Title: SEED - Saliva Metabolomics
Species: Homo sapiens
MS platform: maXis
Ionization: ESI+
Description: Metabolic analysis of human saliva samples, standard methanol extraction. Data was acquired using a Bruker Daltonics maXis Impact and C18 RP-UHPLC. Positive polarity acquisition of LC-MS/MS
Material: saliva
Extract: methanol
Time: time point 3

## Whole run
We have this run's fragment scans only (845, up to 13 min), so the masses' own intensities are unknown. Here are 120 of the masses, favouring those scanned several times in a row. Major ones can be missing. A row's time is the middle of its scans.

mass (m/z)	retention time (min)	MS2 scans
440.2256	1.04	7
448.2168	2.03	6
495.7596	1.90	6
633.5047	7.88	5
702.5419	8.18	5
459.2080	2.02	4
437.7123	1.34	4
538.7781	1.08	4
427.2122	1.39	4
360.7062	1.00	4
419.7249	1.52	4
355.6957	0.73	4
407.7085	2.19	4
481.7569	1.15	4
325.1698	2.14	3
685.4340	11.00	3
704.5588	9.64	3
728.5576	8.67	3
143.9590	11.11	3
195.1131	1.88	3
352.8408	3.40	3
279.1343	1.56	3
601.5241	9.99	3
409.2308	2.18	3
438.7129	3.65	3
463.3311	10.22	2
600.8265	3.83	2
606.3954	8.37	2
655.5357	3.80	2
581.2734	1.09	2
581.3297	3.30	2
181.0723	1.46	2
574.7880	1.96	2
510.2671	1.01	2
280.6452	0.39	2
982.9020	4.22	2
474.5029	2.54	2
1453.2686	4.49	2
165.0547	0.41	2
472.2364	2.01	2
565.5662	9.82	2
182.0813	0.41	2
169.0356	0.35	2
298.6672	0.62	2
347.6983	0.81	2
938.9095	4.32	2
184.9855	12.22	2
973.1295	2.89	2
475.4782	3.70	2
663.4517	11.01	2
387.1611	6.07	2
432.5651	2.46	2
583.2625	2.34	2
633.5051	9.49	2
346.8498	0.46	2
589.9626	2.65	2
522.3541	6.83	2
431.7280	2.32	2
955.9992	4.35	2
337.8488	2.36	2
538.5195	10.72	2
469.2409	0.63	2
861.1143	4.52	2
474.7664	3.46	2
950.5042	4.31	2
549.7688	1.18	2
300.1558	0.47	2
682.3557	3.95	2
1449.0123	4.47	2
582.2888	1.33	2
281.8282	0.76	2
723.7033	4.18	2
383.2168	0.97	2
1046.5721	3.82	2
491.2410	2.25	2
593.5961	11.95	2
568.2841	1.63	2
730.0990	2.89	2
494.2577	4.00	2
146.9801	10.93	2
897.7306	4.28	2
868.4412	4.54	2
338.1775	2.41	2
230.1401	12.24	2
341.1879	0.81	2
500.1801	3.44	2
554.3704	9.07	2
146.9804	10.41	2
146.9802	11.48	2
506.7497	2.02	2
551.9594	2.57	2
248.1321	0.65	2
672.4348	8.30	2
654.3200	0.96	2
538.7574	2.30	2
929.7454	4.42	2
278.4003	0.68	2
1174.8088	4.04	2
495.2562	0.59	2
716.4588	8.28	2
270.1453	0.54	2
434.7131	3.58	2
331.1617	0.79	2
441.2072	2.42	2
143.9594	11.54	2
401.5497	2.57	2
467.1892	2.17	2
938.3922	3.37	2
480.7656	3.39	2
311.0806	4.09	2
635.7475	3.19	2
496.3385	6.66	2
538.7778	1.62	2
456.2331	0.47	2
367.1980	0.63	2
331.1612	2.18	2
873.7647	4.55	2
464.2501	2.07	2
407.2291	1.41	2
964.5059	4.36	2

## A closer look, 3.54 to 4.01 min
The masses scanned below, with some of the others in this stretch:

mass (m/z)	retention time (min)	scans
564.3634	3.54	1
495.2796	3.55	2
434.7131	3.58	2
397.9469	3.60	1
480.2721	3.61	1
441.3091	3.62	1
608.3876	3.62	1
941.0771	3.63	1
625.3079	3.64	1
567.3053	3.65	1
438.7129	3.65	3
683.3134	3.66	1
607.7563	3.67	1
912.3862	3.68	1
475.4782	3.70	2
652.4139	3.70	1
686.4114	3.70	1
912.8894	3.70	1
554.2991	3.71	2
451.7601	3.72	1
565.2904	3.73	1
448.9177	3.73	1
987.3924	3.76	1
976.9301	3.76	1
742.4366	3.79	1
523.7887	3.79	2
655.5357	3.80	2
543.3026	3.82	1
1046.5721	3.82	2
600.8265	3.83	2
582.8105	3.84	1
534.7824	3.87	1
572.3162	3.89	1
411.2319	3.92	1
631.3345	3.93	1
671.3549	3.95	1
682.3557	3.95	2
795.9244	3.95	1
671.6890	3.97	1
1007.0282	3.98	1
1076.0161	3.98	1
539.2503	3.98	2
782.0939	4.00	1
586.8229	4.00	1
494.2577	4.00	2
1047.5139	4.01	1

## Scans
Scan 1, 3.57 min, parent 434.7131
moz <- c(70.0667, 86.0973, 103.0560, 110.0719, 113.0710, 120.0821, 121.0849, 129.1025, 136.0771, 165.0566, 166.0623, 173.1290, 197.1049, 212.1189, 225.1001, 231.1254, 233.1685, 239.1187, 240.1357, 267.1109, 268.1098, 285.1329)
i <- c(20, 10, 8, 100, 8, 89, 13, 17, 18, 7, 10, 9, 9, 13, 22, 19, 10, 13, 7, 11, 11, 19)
Low-mass fragments fit 113.0710 C5H9N2O+, 86.0973 C5H12N+. No confident formula. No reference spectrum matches.

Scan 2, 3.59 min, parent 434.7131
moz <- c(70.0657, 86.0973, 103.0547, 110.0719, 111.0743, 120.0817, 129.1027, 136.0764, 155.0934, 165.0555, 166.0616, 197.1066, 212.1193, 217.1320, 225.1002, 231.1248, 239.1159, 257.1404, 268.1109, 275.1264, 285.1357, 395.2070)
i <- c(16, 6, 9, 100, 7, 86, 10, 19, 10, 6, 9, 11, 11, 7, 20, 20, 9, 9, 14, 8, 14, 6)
Low-mass fragments fit 136.0764 C8H10NO+, 120.0817 C8H10N+, 103.0547 C8H7+, 86.0973 C5H12N+, 70.0657 C4H8N+. No confident formula. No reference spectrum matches.

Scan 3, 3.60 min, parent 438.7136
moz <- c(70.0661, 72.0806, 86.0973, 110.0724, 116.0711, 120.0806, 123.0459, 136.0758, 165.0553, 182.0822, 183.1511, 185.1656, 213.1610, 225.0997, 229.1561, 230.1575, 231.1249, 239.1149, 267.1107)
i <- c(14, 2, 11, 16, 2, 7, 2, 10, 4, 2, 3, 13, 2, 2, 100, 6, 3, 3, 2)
Low-mass fragments fit 136.0758 C8H10NO+, 120.0806 C8H10N+, 86.0973 C5H12N+. No confident formula. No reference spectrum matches.

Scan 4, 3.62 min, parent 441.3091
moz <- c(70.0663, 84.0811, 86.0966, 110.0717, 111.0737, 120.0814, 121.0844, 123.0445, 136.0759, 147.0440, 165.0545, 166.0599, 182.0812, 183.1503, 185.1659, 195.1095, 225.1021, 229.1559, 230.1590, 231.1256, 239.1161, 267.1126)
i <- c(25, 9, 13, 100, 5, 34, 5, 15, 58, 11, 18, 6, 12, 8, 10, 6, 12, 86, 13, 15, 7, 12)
C22H41N4O5+; most likely C22H40N4O5 as [M+H]+. No structure assigned. This scan alone may not settle the call.
Annotated peaks:
- m/z 84.0811 C5H10N+
- m/z 86.0966 C5H12N+
- m/z 110.0717 C5H8N3+
- m/z 120.0814 C8H10N+
- m/z 123.0445 C7H7O2+
- m/z 136.0759 C8H10NO+
- m/z 147.0440 C9H7O2+
- m/z 165.0545 C9H9O3+
- m/z 182.0812 C9H12NO3+
- m/z 195.1095 C5H15N4O4+
- m/z 225.1021 C14H13N2O+
- m/z 229.1559 C11H21N2O3+
- m/z 231.1256 C14H17NO2+•

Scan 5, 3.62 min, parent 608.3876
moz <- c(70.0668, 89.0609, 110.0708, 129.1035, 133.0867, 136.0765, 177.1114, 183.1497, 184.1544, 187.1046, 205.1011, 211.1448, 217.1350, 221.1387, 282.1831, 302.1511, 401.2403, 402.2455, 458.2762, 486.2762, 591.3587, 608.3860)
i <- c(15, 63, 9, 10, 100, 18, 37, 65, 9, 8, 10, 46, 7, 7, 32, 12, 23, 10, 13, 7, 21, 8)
Likely HO-PEG13-OH, OCCOCCOCCOCCOCCOCCOCCOCCOCCOCCOCCOCCOCCO (C26H54O14, [M+NH4]+). This scan alone may not settle the call.
Annotated peaks:
- m/z 133.0867 C6H13O3+
- m/z 177.1114 C8H17O4+
- m/z 205.1011 C16H13+
- m/z 221.1387 C10H21O5+
- m/z 282.1831 C16H26O4+•
- m/z 302.1511 C18H22O4+•
- m/z 401.2403 C17H37O10+
- m/z 591.3587 C26H55O14+ (NH3 lost)
- m/z 608.3860 C26H58NO14+ precursor
Structure candidates for C26H54O14 [M+NH4]+, most likely first:
- HO-PEG13-OH, OCCOCCOCCOCCOCCOCCOCCOCCOCCOCCOCCOCCOCCO (0.78)
- other (0.22)

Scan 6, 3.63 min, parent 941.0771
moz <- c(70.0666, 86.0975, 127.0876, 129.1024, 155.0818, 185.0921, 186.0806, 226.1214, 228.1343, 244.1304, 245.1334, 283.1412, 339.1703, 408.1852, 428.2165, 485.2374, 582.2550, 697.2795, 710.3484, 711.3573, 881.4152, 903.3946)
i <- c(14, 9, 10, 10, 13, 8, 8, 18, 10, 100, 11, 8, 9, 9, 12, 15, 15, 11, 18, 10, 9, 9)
No confident formula. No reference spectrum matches.

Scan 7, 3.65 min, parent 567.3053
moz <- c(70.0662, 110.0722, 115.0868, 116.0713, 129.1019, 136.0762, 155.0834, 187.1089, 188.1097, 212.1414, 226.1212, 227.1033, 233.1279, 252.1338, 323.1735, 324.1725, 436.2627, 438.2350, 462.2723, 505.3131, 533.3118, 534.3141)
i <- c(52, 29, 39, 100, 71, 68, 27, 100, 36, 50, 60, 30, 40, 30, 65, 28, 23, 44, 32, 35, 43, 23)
Low-mass fragments fit 136.0762 C8H10NO+, 116.0713 C5H10NO2+, 115.0868 C5H11N2O+. No confident formula. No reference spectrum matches.

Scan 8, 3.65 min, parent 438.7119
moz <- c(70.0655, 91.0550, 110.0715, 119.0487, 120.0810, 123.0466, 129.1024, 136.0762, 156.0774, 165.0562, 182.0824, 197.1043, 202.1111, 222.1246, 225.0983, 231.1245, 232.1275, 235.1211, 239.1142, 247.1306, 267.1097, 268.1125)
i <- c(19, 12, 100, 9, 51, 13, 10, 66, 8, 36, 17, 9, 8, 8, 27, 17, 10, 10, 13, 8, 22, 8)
Low-mass fragments fit 136.0762 C8H10NO+, 120.0810 C8H10N+, 91.0550 C7H7+, 70.0655 C4H8N+. No confident formula. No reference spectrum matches.

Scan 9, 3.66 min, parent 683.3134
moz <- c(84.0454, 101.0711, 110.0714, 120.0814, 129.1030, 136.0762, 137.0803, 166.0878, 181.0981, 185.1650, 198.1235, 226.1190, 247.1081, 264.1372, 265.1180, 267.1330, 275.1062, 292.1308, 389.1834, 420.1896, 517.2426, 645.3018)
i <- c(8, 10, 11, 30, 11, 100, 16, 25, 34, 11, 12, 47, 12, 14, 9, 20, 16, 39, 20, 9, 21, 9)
Low-mass fragments fit 136.0762 C8H10NO+, 120.0814 C8H10N+, 101.0711 C4H9N2O+. No confident formula. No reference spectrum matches.

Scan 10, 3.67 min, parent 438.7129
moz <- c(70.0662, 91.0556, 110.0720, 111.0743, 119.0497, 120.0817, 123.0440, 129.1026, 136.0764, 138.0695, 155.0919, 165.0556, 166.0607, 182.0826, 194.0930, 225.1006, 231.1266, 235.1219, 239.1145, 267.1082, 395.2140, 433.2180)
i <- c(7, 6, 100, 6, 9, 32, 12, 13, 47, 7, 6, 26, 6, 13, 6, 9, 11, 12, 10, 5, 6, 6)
Low-mass fragments fit 155.0919 C6H11N4O+, 136.0764 C8H10NO+, 120.0817 C8H10N+. No confident formula. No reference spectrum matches.

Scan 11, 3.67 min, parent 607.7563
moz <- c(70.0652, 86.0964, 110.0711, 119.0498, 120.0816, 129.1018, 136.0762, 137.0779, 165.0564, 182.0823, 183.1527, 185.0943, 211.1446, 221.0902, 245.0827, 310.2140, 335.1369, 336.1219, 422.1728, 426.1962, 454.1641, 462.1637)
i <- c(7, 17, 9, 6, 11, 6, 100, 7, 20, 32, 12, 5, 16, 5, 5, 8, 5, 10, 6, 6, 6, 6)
Low-mass fragments fit 136.0762 C8H10NO+, 120.0816 C8H10N+, 110.0711 C5H8N3+, 86.0964 C5H12N+, 70.0652 C4H8N+. No confident formula. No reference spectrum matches.

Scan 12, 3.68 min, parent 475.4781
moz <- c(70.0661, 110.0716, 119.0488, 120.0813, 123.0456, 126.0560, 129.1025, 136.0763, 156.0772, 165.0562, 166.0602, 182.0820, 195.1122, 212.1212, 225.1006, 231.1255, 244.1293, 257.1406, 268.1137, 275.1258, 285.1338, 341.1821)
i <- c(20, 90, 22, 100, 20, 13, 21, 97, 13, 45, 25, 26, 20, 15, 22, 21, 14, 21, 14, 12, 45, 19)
Low-mass fragments fit 136.0763 C8H10NO+, 120.0813 C8H10N+. No confident formula. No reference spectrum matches.

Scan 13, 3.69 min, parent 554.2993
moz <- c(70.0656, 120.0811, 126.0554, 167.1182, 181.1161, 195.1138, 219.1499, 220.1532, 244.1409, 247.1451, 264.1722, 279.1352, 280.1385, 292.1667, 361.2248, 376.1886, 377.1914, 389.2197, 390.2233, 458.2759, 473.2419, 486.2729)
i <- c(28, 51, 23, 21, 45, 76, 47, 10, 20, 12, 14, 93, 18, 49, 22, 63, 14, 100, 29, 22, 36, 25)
Low-mass fragments fit 167.1182 C9H15N2O+, 126.0554 C6H8NO2+, 120.0811 C8H10N+, 70.0656 C4H8N+. No confident formula. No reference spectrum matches.

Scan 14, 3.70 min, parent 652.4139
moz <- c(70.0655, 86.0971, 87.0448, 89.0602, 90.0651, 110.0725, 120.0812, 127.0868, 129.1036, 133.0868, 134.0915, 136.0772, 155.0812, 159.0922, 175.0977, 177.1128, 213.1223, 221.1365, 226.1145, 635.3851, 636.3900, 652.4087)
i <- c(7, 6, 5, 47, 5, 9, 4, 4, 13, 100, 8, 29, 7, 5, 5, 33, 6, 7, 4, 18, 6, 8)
[M+NH4]+ of C28H58O15; best candidate, uncertain: HO-PEG14-OH, OCCOCCOCCOCCOCCOCCOCCOCCOCCOCCOCCOCCOCCOCCO. Class: Organooxygen compounds.
Annotated peaks:
- m/z 87.0448 C4H7O2+
- m/z 89.0602 C4H9O2+
- m/z 133.0868 C6H13O3+
- m/z 177.1128 C8H17O4+
- m/z 635.3851 C28H59O15+ (NH3 lost)
- m/z 652.4087 C28H62NO15+ precursor
Structure candidates for C28H58O15 [M+NH4]+, most likely first:
- HO-PEG14-OH, OCCOCCOCCOCCOCCOCCOCCOCCOCCOCCOCCOCCOCCOCCO (0.66)
- other (0.34)

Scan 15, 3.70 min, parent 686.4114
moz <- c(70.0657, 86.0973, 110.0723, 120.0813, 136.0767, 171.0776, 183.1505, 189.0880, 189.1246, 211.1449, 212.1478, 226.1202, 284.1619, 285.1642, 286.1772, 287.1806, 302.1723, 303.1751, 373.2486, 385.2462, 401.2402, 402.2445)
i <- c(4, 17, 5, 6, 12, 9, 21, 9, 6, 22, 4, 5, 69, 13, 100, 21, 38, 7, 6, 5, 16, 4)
C31H56N7O10+; most likely C31H55N7O10 as [M+H]+. No structure assigned. Class: Carboxylic acids and derivatives.
Annotated peaks:
- m/z 70.0657 C4H8N+
- m/z 86.0973 C5H12N+
- m/z 120.0813 C8H10N+
- m/z 211.1449 C11H19N2O2+
- m/z 373.2486 C22H33N2O3+

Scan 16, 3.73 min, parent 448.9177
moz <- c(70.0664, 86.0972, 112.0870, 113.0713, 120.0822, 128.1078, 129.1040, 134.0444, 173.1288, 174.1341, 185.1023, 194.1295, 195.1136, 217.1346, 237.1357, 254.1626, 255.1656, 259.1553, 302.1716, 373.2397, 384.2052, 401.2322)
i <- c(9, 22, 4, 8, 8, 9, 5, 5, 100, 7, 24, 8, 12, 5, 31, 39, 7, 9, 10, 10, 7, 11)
Low-mass fragments fit 128.1078 C7H14NO+, 113.0713 C5H9N2O+, 86.0972 C5H12N+. No confident formula. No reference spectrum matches.

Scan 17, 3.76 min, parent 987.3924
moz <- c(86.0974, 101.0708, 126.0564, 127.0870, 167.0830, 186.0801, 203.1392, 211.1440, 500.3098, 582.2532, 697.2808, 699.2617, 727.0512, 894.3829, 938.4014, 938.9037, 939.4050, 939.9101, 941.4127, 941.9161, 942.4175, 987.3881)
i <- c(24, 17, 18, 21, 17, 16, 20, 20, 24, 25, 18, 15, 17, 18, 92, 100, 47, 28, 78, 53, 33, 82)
Low-mass fragments fit 127.0870 C6H11N2O+, 101.0708 C4H9N2O+, 86.0974 C5H12N+. No confident formula. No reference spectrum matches.

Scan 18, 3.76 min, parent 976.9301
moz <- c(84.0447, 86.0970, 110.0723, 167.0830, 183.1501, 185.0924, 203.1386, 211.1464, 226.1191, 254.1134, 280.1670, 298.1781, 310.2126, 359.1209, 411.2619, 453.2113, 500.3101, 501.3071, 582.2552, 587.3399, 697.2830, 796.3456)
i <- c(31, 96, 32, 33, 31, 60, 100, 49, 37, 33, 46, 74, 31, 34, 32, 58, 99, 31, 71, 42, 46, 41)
Low-mass fragments fit 86.0970 C5H12N+, 84.0447 C4H6NO+. No confident formula. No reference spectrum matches.

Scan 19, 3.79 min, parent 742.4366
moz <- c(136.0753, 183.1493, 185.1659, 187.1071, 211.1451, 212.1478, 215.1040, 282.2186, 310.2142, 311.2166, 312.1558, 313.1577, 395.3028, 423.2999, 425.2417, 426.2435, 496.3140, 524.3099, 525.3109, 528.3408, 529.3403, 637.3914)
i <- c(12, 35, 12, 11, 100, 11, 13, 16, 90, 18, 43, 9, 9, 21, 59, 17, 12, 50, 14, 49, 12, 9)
C34H60N7O11+; most likely C34H59N7O11 as [M+H]+. No structure assigned.
Annotated peaks:
- m/z 136.0753 C8H10NO+
- m/z 183.1493 C10H19N2O+
- m/z 187.1071 C8H15N2O3+
- m/z 211.1451 C11H19N2O2+
- m/z 215.1040 C10H11N6+
- m/z 282.2186 C15H28N3O2+
- m/z 395.3028 C21H39N4O3+
- m/z 423.2999 C27H39N2O2+
- m/z 524.3099 C25H42N5O7+
- m/z 529.3403 C29H45N4O5+
- m/z 637.3914 C31H53N6O8+

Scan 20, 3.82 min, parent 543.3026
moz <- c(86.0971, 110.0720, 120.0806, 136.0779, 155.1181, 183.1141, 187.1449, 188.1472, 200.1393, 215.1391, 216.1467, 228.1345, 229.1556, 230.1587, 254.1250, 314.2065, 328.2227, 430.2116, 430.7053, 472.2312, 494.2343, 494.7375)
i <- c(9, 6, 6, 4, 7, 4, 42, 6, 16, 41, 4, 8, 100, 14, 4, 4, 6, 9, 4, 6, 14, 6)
Low-mass fragments fit 155.1181 C8H15N2O+, 120.0806 C8H10N+, 86.0971 C5H12N+. No confident formula. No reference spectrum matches.

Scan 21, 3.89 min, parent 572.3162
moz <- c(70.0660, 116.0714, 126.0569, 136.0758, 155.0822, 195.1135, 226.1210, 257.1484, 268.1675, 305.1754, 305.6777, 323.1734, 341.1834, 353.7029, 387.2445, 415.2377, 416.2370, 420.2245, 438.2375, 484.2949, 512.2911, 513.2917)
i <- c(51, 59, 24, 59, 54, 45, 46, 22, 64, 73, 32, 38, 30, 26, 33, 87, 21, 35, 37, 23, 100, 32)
Low-mass fragments fit 136.0758 C8H10NO+, 116.0714 C5H10NO2+, 70.0660 C4H8N+. No confident formula. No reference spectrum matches.

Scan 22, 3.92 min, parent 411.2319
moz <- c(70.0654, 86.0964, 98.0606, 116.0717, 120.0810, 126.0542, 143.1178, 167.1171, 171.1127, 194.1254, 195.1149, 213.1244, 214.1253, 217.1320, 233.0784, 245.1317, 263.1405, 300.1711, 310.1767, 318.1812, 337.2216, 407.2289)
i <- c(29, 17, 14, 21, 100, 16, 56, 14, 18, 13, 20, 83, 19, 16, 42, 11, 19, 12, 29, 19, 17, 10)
Low-mass fragments fit 120.0810 C8H10N+, 98.0606 C5H8NO+, 86.0964 C5H12N+, 70.0654 C4H8N+. No confident formula. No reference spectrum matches.

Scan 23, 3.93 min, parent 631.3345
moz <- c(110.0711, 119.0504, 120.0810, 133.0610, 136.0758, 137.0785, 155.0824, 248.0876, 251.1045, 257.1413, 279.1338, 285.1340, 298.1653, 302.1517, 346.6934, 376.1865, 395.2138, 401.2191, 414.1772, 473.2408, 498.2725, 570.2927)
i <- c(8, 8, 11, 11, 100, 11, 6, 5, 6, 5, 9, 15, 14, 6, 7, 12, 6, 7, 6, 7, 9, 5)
Low-mass fragments fit 136.0758 C8H10NO+, 120.0810 C8H10N+, 110.0711 C5H8N3+. No confident formula. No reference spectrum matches.

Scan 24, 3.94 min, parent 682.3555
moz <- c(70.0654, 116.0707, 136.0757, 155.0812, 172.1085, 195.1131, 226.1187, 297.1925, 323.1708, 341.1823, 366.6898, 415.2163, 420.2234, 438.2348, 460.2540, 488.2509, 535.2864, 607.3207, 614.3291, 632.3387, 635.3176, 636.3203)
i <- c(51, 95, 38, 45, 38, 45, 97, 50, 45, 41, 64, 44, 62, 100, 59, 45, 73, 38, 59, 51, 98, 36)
Low-mass fragments fit 116.0707 C5H10NO2+, 70.0654 C4H8N+. No confident formula. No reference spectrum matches.

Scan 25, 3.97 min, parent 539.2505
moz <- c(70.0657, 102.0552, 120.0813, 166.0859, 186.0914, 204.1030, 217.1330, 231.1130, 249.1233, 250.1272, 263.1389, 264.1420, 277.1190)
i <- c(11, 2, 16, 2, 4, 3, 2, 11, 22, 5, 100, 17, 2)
Composition C28H35N4O7+; not identified further.
Annotated peaks:
- m/z 70.0657 C4H8N+
- m/z 120.0813 C8H10N+
- m/z 231.1130 C13H15N2O2+
- m/z 249.1233 C13H17N2O3+
- m/z 263.1389 C14H19N2O3+

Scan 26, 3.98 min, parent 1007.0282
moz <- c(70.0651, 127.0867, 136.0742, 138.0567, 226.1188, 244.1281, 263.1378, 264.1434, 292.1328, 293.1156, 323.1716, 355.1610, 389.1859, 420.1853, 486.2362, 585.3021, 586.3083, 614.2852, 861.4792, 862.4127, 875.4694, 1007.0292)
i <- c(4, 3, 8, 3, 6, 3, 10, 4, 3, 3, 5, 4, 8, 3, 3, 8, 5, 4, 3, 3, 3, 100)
Low-mass fragments fit 127.0867 C6H11N2O+, 70.0651 C4H8N+. No confident formula. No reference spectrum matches.

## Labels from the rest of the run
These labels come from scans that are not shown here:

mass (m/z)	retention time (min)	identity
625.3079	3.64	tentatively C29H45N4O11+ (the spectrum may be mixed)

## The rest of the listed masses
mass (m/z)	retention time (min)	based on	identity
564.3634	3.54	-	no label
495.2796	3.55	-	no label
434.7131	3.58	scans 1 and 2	no label
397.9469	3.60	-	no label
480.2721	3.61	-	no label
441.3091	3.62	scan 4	probably C22H40N4O5 [M+H]+
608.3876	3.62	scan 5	likely HO-PEG13-OH, C26H54O14 [M+NH4]+, usually a lab contaminant
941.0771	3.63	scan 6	no label
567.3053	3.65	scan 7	no label
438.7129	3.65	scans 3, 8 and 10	no label
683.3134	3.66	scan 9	no label
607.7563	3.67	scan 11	no label
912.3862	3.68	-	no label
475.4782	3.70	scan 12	no label
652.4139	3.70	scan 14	tentatively HO-PEG14-OH, C28H58O15 [M+NH4]+, usually a lab contaminant
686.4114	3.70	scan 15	probably C31H55N7O10 [M+H]+
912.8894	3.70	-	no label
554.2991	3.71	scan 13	no label
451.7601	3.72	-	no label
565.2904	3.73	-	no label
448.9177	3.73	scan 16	no label
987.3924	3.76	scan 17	no label
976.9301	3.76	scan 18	no label
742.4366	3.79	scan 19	probably C34H59N7O11 [M+H]+
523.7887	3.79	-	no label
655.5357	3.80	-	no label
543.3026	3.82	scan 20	no label
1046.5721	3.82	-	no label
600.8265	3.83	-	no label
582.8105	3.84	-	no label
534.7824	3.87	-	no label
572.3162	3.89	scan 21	no label
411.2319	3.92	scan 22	no label
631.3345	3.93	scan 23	no label
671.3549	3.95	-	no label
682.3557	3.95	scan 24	no label
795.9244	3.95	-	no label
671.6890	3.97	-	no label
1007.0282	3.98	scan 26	no label
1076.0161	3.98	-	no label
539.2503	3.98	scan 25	C28H35N4O7+
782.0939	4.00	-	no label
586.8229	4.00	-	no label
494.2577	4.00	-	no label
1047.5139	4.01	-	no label